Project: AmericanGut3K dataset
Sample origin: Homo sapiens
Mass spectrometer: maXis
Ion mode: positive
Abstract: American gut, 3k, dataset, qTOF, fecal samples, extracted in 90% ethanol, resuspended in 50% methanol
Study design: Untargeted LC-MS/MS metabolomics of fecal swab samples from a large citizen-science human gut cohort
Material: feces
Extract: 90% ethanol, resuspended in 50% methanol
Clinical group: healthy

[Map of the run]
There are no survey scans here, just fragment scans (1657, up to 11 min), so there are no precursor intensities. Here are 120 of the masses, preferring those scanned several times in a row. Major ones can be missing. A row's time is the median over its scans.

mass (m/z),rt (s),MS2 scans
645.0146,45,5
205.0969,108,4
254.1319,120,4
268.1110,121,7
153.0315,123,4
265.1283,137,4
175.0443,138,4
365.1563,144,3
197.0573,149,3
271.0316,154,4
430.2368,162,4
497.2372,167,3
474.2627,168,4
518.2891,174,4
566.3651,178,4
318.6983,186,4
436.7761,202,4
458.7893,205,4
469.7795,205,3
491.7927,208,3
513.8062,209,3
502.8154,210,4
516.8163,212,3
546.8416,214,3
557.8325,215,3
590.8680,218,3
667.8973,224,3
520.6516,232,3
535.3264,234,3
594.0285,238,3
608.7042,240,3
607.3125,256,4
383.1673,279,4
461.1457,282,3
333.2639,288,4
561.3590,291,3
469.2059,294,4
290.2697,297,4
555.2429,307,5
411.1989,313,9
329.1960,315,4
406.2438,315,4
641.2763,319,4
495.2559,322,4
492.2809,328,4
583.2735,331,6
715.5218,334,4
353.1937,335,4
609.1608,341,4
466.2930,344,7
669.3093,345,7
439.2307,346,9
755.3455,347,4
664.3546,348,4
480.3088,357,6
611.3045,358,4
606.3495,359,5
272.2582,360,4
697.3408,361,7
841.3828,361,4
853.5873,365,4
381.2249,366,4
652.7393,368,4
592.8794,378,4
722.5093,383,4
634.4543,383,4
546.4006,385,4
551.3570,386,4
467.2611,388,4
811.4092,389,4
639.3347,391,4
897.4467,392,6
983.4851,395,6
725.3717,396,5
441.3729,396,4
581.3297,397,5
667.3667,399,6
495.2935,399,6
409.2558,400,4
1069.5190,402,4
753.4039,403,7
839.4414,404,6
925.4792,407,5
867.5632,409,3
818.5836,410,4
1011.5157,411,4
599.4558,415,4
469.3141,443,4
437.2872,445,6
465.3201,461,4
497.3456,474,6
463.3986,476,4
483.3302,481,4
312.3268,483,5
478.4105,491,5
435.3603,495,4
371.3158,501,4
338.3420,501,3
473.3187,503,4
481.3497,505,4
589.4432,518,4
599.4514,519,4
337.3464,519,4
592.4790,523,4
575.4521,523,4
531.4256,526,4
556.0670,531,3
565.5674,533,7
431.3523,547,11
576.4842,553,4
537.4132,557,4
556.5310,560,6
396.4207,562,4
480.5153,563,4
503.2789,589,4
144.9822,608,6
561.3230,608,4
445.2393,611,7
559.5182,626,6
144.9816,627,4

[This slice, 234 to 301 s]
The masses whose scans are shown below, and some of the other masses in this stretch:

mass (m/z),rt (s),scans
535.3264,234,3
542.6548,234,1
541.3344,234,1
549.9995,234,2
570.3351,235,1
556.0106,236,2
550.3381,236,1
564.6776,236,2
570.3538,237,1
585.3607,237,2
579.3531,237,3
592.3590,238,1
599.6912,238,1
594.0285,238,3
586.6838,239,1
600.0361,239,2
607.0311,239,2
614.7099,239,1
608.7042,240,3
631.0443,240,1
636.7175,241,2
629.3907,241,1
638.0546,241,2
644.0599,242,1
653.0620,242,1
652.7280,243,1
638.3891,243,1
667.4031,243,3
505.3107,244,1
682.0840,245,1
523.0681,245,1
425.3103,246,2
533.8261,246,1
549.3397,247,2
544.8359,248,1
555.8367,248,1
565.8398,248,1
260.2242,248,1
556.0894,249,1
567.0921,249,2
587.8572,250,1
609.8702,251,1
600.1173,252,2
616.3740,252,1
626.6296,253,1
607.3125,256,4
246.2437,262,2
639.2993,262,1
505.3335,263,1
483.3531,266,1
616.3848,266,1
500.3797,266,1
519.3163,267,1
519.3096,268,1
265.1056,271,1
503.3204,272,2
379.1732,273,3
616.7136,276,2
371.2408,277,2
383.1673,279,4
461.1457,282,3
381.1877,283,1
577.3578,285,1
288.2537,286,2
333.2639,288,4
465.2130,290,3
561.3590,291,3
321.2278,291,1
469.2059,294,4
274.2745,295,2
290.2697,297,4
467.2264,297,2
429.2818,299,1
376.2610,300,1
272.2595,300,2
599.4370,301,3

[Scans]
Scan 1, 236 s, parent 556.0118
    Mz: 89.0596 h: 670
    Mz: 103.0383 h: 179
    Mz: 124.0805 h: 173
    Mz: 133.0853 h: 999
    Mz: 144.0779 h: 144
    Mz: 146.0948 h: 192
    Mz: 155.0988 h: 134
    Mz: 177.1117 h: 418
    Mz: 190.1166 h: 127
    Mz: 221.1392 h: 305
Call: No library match. No confident formula. Low-mass fragments fit 103.0383 C4H7O3+, 89.0596 C4H9O2+. Commonly read as 89.0596 (polyethylene glycol unit), though other structures fit.

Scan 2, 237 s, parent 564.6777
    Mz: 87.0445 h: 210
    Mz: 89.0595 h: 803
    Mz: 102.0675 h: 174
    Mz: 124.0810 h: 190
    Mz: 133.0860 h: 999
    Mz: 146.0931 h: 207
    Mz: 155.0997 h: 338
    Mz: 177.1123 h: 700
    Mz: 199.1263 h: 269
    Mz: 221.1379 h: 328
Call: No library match. No confident formula. Low-mass fragments fit 89.0595 C4H9O2+, 87.0445 C4H7O2+. Commonly read as 89.0595 (polyethylene glycol unit), though other structures fit.

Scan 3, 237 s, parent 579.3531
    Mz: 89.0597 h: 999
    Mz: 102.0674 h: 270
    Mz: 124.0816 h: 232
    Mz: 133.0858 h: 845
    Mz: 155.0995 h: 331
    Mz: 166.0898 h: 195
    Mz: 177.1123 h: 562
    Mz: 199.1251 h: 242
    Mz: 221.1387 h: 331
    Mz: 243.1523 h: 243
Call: Best ion formula, uncertain: C32H51O9+. This scan alone may not settle the call. (p = 0.82)

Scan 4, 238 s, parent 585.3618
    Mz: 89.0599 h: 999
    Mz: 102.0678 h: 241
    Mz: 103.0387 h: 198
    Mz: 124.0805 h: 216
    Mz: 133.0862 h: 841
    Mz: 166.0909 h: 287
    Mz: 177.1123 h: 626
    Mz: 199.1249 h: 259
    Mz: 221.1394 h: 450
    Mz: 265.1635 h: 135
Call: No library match. No confident formula. Low-mass fragments fit 103.0387 C4H7O3+, 89.0599 C4H9O2+. Commonly read as 89.0599 (polyethylene glycol unit), though other structures fit.

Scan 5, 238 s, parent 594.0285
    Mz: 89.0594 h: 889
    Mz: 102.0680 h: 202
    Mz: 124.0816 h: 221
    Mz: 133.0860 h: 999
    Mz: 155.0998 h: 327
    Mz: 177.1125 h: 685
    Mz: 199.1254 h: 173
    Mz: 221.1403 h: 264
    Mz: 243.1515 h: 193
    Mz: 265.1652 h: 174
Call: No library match. No confident formula. Low-mass fragments fit 89.0594 C4H9O2+. Commonly read as 89.0594 (polyethylene glycol unit), though other structures fit.

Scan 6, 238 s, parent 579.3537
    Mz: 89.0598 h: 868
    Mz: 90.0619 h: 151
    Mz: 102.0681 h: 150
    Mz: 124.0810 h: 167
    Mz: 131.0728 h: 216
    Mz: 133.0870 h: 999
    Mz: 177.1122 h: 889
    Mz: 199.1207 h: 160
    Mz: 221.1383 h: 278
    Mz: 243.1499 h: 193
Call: Best ion formula, uncertain: C32H51O9+. This scan alone may not settle the call.

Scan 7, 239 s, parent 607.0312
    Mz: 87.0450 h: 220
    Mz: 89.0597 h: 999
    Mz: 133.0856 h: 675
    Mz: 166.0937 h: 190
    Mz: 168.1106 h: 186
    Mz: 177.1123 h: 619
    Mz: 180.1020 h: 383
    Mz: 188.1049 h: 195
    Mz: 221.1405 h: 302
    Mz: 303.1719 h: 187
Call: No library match. No confident formula. Low-mass fragments fit 89.0597 C4H9O2+. Commonly read as 89.0597 (polyethylene glycol unit), though other structures fit.

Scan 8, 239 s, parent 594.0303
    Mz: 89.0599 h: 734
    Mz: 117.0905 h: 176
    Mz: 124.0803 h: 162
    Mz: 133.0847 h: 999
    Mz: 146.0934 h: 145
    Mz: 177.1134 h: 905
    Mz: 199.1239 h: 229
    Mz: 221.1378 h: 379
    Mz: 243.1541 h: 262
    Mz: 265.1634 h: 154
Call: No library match. No confident formula. Low-mass fragments fit 89.0599 C4H9O2+. Commonly read as 89.0599 (polyethylene glycol unit), though other structures fit.

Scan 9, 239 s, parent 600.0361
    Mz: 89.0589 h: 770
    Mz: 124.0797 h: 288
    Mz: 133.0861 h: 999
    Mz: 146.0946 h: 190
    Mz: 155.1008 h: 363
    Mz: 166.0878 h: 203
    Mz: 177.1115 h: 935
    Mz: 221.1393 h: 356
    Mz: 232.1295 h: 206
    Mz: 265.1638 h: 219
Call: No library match. No confident formula. Low-mass fragments fit 89.0589 C4H9O2+. Commonly read as 89.0589 (polyethylene glycol unit), though other structures fit.

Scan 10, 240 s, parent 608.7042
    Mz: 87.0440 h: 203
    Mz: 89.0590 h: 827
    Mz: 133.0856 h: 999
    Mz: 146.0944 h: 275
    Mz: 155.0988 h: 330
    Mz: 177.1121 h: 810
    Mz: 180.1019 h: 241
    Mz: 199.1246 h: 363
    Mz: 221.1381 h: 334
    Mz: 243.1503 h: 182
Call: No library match. No confident formula. Low-mass fragments fit 89.0590 C4H9O2+, 87.0440 C4H7O2+. Commonly read as 89.0590 (polyethylene glycol unit), though other structures fit.

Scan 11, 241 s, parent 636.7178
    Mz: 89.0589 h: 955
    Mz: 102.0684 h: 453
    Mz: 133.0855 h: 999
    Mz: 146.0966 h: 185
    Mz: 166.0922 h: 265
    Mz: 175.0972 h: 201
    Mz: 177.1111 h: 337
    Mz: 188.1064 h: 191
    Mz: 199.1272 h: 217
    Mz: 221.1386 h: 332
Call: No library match. No confident formula. Low-mass fragments fit 146.0966 C10H12N+, 89.0589 C4H9O2+. Commonly read as 89.0589 (polyethylene glycol unit), though other structures fit.

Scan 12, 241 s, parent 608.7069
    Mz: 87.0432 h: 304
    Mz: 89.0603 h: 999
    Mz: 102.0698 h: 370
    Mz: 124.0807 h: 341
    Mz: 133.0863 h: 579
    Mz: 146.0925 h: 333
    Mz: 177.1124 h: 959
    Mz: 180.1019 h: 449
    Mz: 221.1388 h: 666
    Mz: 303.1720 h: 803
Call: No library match. No confident formula. Low-mass fragments fit 89.0603 C4H9O2+, 87.0432 C4H7O2+. Commonly read as 89.0603 (polyethylene glycol unit), though other structures fit.

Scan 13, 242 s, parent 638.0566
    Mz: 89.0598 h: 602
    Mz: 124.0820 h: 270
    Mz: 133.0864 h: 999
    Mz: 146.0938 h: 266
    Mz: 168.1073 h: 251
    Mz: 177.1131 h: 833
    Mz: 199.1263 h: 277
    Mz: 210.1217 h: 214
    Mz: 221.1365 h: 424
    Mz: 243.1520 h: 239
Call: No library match. No confident formula. Low-mass fragments fit 89.0598 C4H9O2+. Commonly read as 89.0598 (polyethylene glycol unit), though other structures fit.

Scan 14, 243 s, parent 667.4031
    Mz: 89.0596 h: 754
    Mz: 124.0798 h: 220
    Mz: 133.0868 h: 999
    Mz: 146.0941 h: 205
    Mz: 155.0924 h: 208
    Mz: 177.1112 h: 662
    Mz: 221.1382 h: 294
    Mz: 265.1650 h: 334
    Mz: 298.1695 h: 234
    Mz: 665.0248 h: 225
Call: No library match. No confident formula. Low-mass fragments fit 89.0596 C4H9O2+. Commonly read as 89.0596 (polyethylene glycol unit), though other structures fit.

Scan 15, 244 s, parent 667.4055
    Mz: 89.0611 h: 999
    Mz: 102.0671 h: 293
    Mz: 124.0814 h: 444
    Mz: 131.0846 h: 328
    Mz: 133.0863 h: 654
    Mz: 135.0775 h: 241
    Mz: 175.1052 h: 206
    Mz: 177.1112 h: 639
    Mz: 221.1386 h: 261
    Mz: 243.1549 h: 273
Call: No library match. No confident formula. Low-mass fragments fit 131.0846 C10H11+.

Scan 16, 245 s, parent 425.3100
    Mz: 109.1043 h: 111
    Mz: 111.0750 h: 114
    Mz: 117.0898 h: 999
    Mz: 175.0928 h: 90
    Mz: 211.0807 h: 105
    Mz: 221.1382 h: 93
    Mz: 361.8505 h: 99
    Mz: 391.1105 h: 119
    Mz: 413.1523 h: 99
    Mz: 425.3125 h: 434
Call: [M+H]+ of C21H44O8; best candidate, uncertain: PPG (7), CC(O)COC(C)COC(C)COC(C)COC(C)COC(C)COC(C)CO. (p = 0.60).
Peak formulas, by exact mass:
  117.0898 C6H13O2+
  211.0807 C7H15O7+
  221.1382 C10H21O5+
  425.3125 C21H45O8+ precursor
Chance of each structure for C21H44O8 [M+H]+:
  PPG (7), CC(O)COC(C)COC(C)COC(C)COC(C)COC(C)COC(C)CO, p=60%
  CC(O)COCC(C)OCC(C)OCC(C)OCC(C)OCC(C)OCC(C)O, p=9%
  other, p=31%

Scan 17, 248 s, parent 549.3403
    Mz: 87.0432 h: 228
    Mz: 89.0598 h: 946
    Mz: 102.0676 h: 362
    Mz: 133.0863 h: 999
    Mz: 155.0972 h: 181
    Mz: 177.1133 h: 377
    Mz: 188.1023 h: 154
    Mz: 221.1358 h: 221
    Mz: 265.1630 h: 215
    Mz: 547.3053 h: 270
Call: Best ion formula, uncertain: C32H45N4O4+. This scan alone may not settle the call. (p = 0.59).
Peak formulas, by exact mass:
  87.0432 C4H7O2+
  188.1023 C7H14N3O3+

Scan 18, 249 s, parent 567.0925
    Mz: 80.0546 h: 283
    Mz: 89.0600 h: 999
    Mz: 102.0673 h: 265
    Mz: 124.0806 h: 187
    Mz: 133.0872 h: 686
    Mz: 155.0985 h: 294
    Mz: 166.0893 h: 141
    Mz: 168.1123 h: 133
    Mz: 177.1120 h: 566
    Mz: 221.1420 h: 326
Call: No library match. No confident formula. Low-mass fragments fit 168.1123 C8H14N3O+, 89.0600 C4H9O2+. Commonly read as 89.0600 (polyethylene glycol unit), though other structures fit.

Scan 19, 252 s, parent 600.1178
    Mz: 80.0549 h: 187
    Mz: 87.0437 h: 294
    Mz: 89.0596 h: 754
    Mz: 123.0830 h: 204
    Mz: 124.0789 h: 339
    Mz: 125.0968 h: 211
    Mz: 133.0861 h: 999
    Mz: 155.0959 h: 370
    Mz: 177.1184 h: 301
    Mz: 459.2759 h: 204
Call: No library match. No confident formula. Low-mass fragments fit 125.0968 C8H13O+, 89.0596 C4H9O2+, 87.0437 C4H7O2+. Commonly read as 89.0596 (polyethylene glycol unit), though other structures fit.

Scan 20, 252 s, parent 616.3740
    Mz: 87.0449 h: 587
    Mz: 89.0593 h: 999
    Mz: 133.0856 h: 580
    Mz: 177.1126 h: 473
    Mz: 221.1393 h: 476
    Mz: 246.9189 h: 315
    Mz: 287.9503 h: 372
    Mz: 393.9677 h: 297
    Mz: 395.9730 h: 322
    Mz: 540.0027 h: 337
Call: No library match. No confident formula. Low-mass fragments fit 89.0593 C4H9O2+, 87.0449 C4H7O2+. Commonly read as 89.0593 (polyethylene glycol unit), though other structures fit.

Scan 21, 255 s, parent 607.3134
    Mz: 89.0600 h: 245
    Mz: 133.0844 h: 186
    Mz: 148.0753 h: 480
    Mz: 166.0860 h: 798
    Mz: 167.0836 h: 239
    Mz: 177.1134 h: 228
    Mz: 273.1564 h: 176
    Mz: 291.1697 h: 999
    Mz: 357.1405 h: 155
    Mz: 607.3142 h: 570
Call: Best ion formula, uncertain: C33H43N4O7+. This scan alone may not settle the call. (p = 0.77).
Peak formulas, by exact mass:
  148.0753 C9H10NO+
  166.0860 C9H12NO2+
  291.1697 C16H23N2O3+
  357.1405 C14H21N4O7+
  607.3142 C33H43N4O7+ precursor

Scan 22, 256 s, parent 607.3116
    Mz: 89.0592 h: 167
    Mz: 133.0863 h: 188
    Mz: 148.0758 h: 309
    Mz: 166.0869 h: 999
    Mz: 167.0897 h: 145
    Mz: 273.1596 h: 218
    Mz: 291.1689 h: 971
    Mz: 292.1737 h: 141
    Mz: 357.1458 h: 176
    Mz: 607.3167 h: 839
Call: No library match. No confident formula. Low-mass fragments fit 166.0869 C9H12NO2+, 89.0592 C4H9O2+. Commonly read as 89.0592 (polyethylene glycol unit), though other structures fit.

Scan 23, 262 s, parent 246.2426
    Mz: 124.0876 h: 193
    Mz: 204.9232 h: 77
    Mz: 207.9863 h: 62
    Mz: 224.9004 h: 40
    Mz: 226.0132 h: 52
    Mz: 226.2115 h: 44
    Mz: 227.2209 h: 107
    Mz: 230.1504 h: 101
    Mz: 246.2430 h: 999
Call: Best ion formula, uncertain: C14H32NO2+.

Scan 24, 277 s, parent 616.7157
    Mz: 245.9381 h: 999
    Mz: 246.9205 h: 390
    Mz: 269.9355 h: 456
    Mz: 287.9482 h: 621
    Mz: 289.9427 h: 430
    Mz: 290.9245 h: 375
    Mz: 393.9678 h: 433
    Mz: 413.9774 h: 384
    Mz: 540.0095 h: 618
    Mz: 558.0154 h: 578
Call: Likely inorganic or metal-containing ion. (p = 0.80)

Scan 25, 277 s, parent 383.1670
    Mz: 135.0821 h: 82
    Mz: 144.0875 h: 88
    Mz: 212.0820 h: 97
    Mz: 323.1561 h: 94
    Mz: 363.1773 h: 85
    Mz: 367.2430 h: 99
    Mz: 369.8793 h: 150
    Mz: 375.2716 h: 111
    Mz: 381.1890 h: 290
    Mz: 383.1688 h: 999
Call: Best ion formula, uncertain: C17H28NaO8+. This scan alone may not settle the call.

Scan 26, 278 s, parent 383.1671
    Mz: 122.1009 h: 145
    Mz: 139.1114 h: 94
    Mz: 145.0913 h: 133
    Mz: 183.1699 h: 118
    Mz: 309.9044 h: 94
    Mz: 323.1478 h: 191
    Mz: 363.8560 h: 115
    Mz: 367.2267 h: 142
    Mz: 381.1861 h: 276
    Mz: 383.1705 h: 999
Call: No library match. No confident formula.

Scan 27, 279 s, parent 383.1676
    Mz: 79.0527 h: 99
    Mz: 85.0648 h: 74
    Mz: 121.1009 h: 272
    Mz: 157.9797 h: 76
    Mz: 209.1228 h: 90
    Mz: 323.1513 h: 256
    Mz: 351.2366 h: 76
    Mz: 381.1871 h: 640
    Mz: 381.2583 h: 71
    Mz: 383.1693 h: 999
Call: Best ion formula, uncertain: C17H28NaO8+. This scan alone may not settle the call.

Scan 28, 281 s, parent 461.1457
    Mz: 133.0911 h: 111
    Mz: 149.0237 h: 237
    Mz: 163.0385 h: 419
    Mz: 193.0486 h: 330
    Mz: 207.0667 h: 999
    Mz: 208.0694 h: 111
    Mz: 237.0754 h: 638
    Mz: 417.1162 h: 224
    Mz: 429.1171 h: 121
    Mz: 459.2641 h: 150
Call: Best ion formula, uncertain: C23H25O10+. This scan alone may not settle the call. (p = 0.82).
Peak formulas, by exact mass:
  149.0237 C8H5O3+
  163.0385 C9H7O3+
  193.0486 C10H9O4+
  237.0754 C12H13O5+
  417.1162 C21H21O9+
  429.1171 C22H21O9+

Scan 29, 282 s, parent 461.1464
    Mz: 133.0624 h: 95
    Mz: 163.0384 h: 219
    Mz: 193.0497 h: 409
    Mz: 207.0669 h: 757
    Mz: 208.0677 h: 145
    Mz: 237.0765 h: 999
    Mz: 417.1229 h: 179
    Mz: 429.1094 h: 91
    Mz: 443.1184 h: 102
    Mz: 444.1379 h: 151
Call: Best ion formula, uncertain: C23H25O10+. This scan alone may not settle the call. (p = 0.83).
Peak formulas, by exact mass:
  163.0384 C9H7O3+
  193.0497 C10H9O4+
  237.0765 C12H13O5+
  444.1379 C23H24O9+•
Chance of each structure for C23H24O10 [M+H]+:
  COCCOC(=O)c1ccc(C(=O)OCCOC(=O)c2ccc(C(=O)OCCO)cc2)cc1, p=14%
  other, p=86%

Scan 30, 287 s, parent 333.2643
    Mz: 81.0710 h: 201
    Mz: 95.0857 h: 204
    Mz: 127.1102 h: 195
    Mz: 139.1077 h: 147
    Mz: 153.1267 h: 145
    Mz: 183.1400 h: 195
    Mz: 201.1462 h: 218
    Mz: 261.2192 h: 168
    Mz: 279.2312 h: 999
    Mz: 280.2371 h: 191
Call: Ion C18H37O5+, likely [M+H]+ of C18H36O5; structure open. This scan alone may not settle the call. (p = 0.76).
Peak formulas, by exact mass:
  95.0857 C7H11+
  153.1267 C10H17O+
  261.2192 C18H29O+
  279.2312 C18H31O2+
Chance of each structure for C18H36O5 [M+H]+:
  Isophloionolic acid, O=C(O)CCCCCCCC(O)C(O)CCCCCCCCO, p=13%
  9,10,13-trihydroxystearic acid, CCCCCC(O)CCC(O)C(O)CCCCCCCC(=O)O, p=5%
  9,10,12-trihydroxyoctadecanoic acid, CCCCCCC(O)CC(O)C(O)CCCCCCCC(=O)O, p=4%
  other, p=78%

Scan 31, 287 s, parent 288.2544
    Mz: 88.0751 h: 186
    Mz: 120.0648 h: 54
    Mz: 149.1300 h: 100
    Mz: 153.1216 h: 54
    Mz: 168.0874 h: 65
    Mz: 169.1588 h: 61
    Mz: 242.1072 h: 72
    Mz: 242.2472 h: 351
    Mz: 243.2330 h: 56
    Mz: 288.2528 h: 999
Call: Best ion formula, uncertain: C16H34NO3+. (p = 0.87).
Peak formulas, by exact mass:
  88.0751 C4H10NO+
  120.0648 C4H10NO3+
  169.1588 C11H21O+
  242.2472 C15H32NO+
  288.2528 C16H34NO3+ precursor
Chance of each structure for C16H33NO3 [M+H]+:
  2-amino-3-tridecoxypropanoic acid, CCCCCCCCCCCCCOCC(N)C(=O)O, p=14%
  2-(dodecylamino)-4-hydroxybutanoic acid, CCCCCCCCCCCCNC(CCO)C(=O)O, p=4%
  other, p=82%

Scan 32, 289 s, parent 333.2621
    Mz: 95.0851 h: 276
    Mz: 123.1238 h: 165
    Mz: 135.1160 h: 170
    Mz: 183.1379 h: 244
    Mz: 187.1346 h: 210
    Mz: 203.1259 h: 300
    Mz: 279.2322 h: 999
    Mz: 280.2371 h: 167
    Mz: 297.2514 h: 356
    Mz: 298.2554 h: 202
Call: Composition C18H37O5+; not identified further. This scan alone may not settle the call.

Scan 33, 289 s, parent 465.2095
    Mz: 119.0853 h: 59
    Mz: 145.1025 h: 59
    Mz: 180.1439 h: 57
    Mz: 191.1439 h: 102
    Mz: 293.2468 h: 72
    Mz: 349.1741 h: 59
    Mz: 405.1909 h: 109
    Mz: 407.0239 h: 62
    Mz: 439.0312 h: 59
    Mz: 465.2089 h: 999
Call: Best ion formula, uncertain: C22H34NaO9+.

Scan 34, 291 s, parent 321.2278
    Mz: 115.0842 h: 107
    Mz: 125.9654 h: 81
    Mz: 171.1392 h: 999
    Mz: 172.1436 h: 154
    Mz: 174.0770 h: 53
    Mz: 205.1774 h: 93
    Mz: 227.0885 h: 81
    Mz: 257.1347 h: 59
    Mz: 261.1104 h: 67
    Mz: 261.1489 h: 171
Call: Composition C16H33O6+; not identified further. This scan alone may not settle the call.

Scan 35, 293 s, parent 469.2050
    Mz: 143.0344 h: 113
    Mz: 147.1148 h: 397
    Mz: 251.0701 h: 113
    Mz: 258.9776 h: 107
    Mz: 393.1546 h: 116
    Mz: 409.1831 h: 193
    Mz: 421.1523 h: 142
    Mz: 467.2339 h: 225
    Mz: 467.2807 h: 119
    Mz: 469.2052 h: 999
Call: Best ion formula, uncertain: C21H34NaO10+. This scan alone may not settle the call.

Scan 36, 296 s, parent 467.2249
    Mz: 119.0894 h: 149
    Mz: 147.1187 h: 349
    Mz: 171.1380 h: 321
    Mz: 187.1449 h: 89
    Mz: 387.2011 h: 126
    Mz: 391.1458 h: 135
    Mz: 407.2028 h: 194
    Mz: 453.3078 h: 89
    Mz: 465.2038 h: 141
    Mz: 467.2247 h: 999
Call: Best ion formula, uncertain: C22H36NaO9+. This scan alone may not settle the call.

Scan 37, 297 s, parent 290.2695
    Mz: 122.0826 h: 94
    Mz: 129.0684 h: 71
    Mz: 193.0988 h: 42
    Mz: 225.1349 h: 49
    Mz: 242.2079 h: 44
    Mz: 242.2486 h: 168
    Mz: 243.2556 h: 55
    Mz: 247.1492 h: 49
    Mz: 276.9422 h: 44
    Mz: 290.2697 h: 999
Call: Best ion formula, uncertain: C16H36NO3+.

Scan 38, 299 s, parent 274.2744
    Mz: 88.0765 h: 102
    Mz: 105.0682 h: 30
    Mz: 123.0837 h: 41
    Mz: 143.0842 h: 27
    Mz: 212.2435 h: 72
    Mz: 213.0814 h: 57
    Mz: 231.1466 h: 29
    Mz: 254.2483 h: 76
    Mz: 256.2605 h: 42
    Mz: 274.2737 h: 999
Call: Composition C16H36NO2+; not identified further.

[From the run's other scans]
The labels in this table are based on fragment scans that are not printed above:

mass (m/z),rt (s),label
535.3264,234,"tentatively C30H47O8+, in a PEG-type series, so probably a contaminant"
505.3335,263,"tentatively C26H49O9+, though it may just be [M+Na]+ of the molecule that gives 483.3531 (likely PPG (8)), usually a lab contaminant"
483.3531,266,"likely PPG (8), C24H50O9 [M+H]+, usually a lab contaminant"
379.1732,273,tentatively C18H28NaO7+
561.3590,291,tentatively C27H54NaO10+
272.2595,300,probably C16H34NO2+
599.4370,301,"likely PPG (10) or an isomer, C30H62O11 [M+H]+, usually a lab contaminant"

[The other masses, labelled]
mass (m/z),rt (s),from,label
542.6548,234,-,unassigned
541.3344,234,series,"probably an ethoxylated polymer, in a series 44.026 Da apart in neutral mass"
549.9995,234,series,"probably an ethoxylated polymer, in a series 44.026 Da apart in neutral mass"
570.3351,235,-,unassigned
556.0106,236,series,"probably an ethoxylated polymer, in a series 44.026 Da apart in neutral mass"
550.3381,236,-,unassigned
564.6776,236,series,"probably an ethoxylated polymer, in a series 44.026 Da apart in neutral mass"
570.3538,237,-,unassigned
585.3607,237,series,"probably an ethoxylated polymer, in a series 44.026 Da apart in neutral mass"
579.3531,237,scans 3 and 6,"tentatively C32H51O9+, in a PEG-type series, so probably a contaminant"
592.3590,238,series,"probably an ethoxylated polymer, in a series 44.026 Da apart in neutral mass"
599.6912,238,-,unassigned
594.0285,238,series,"probably an ethoxylated polymer, in a series 44.026 Da apart in neutral mass"
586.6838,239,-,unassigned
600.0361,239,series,"probably an ethoxylated polymer, in a series 44.026 Da apart in neutral mass"
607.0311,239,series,"probably an ethoxylated polymer, in a series 44.026 Da apart in neutral mass"
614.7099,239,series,"probably an ethoxylated polymer, in a series 44.026 Da apart in neutral mass"
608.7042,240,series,"probably an ethoxylated polymer, in a series 44.026 Da apart in neutral mass"
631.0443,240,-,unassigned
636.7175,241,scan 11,unassigned
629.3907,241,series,"probably an ethoxylated polymer, in a series 44.026 Da apart in neutral mass"
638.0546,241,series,"probably an ethoxylated polymer, in a series 44.026 Da apart in neutral mass"
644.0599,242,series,"probably an ethoxylated polymer, in a series 44.026 Da apart in neutral mass"
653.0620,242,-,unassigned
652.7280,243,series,"probably an ethoxylated polymer, in a series 44.026 Da apart in neutral mass"
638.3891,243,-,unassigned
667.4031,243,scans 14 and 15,unassigned
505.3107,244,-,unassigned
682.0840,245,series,"probably an ethoxylated polymer, in a series 44.026 Da apart in neutral mass"
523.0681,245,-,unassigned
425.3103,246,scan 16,"tentatively PPG (7), C21H44O8 [M+H]+, usually a lab contaminant"
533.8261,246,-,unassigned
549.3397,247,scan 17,tentatively C32H45N4O4+
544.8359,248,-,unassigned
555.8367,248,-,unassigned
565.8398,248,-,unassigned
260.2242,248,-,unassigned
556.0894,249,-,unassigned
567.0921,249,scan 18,unassigned
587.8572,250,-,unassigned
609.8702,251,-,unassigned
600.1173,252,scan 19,unassigned
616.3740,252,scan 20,unassigned
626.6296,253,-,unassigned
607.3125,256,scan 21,tentatively C33H43N4O7+
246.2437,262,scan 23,tentatively C14H32NO2+
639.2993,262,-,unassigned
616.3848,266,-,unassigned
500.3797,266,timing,"probably [M+NH4]+ of the molecule that gives 483.3531 (likely PPG (8)), usually a lab contaminant"
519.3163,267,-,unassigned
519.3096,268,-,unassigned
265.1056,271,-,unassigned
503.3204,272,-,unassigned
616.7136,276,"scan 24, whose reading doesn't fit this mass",unassigned
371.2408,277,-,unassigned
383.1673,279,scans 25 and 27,tentatively C17H28NaO8+
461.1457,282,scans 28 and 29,tentatively C23H25O10+
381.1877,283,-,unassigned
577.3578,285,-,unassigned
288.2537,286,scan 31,tentatively C16H34NO3+
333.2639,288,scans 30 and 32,probably C18H36O5 [M+H]+
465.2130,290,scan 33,tentatively C22H34NaO9+
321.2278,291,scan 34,probably C16H33O6+
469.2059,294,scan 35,tentatively C21H34NaO10+
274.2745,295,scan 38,probably C16H36NO2+
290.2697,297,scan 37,tentatively C16H36NO3+
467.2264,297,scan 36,tentatively C22H36NaO9+
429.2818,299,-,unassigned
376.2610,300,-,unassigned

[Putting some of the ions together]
- At 266 s, 2 masses probably come from one molecule, likely PPG (8) (C24H50O9), usually a lab contaminant: 483.3531 [M+H]+ and 500.3797 [M+NH4]+.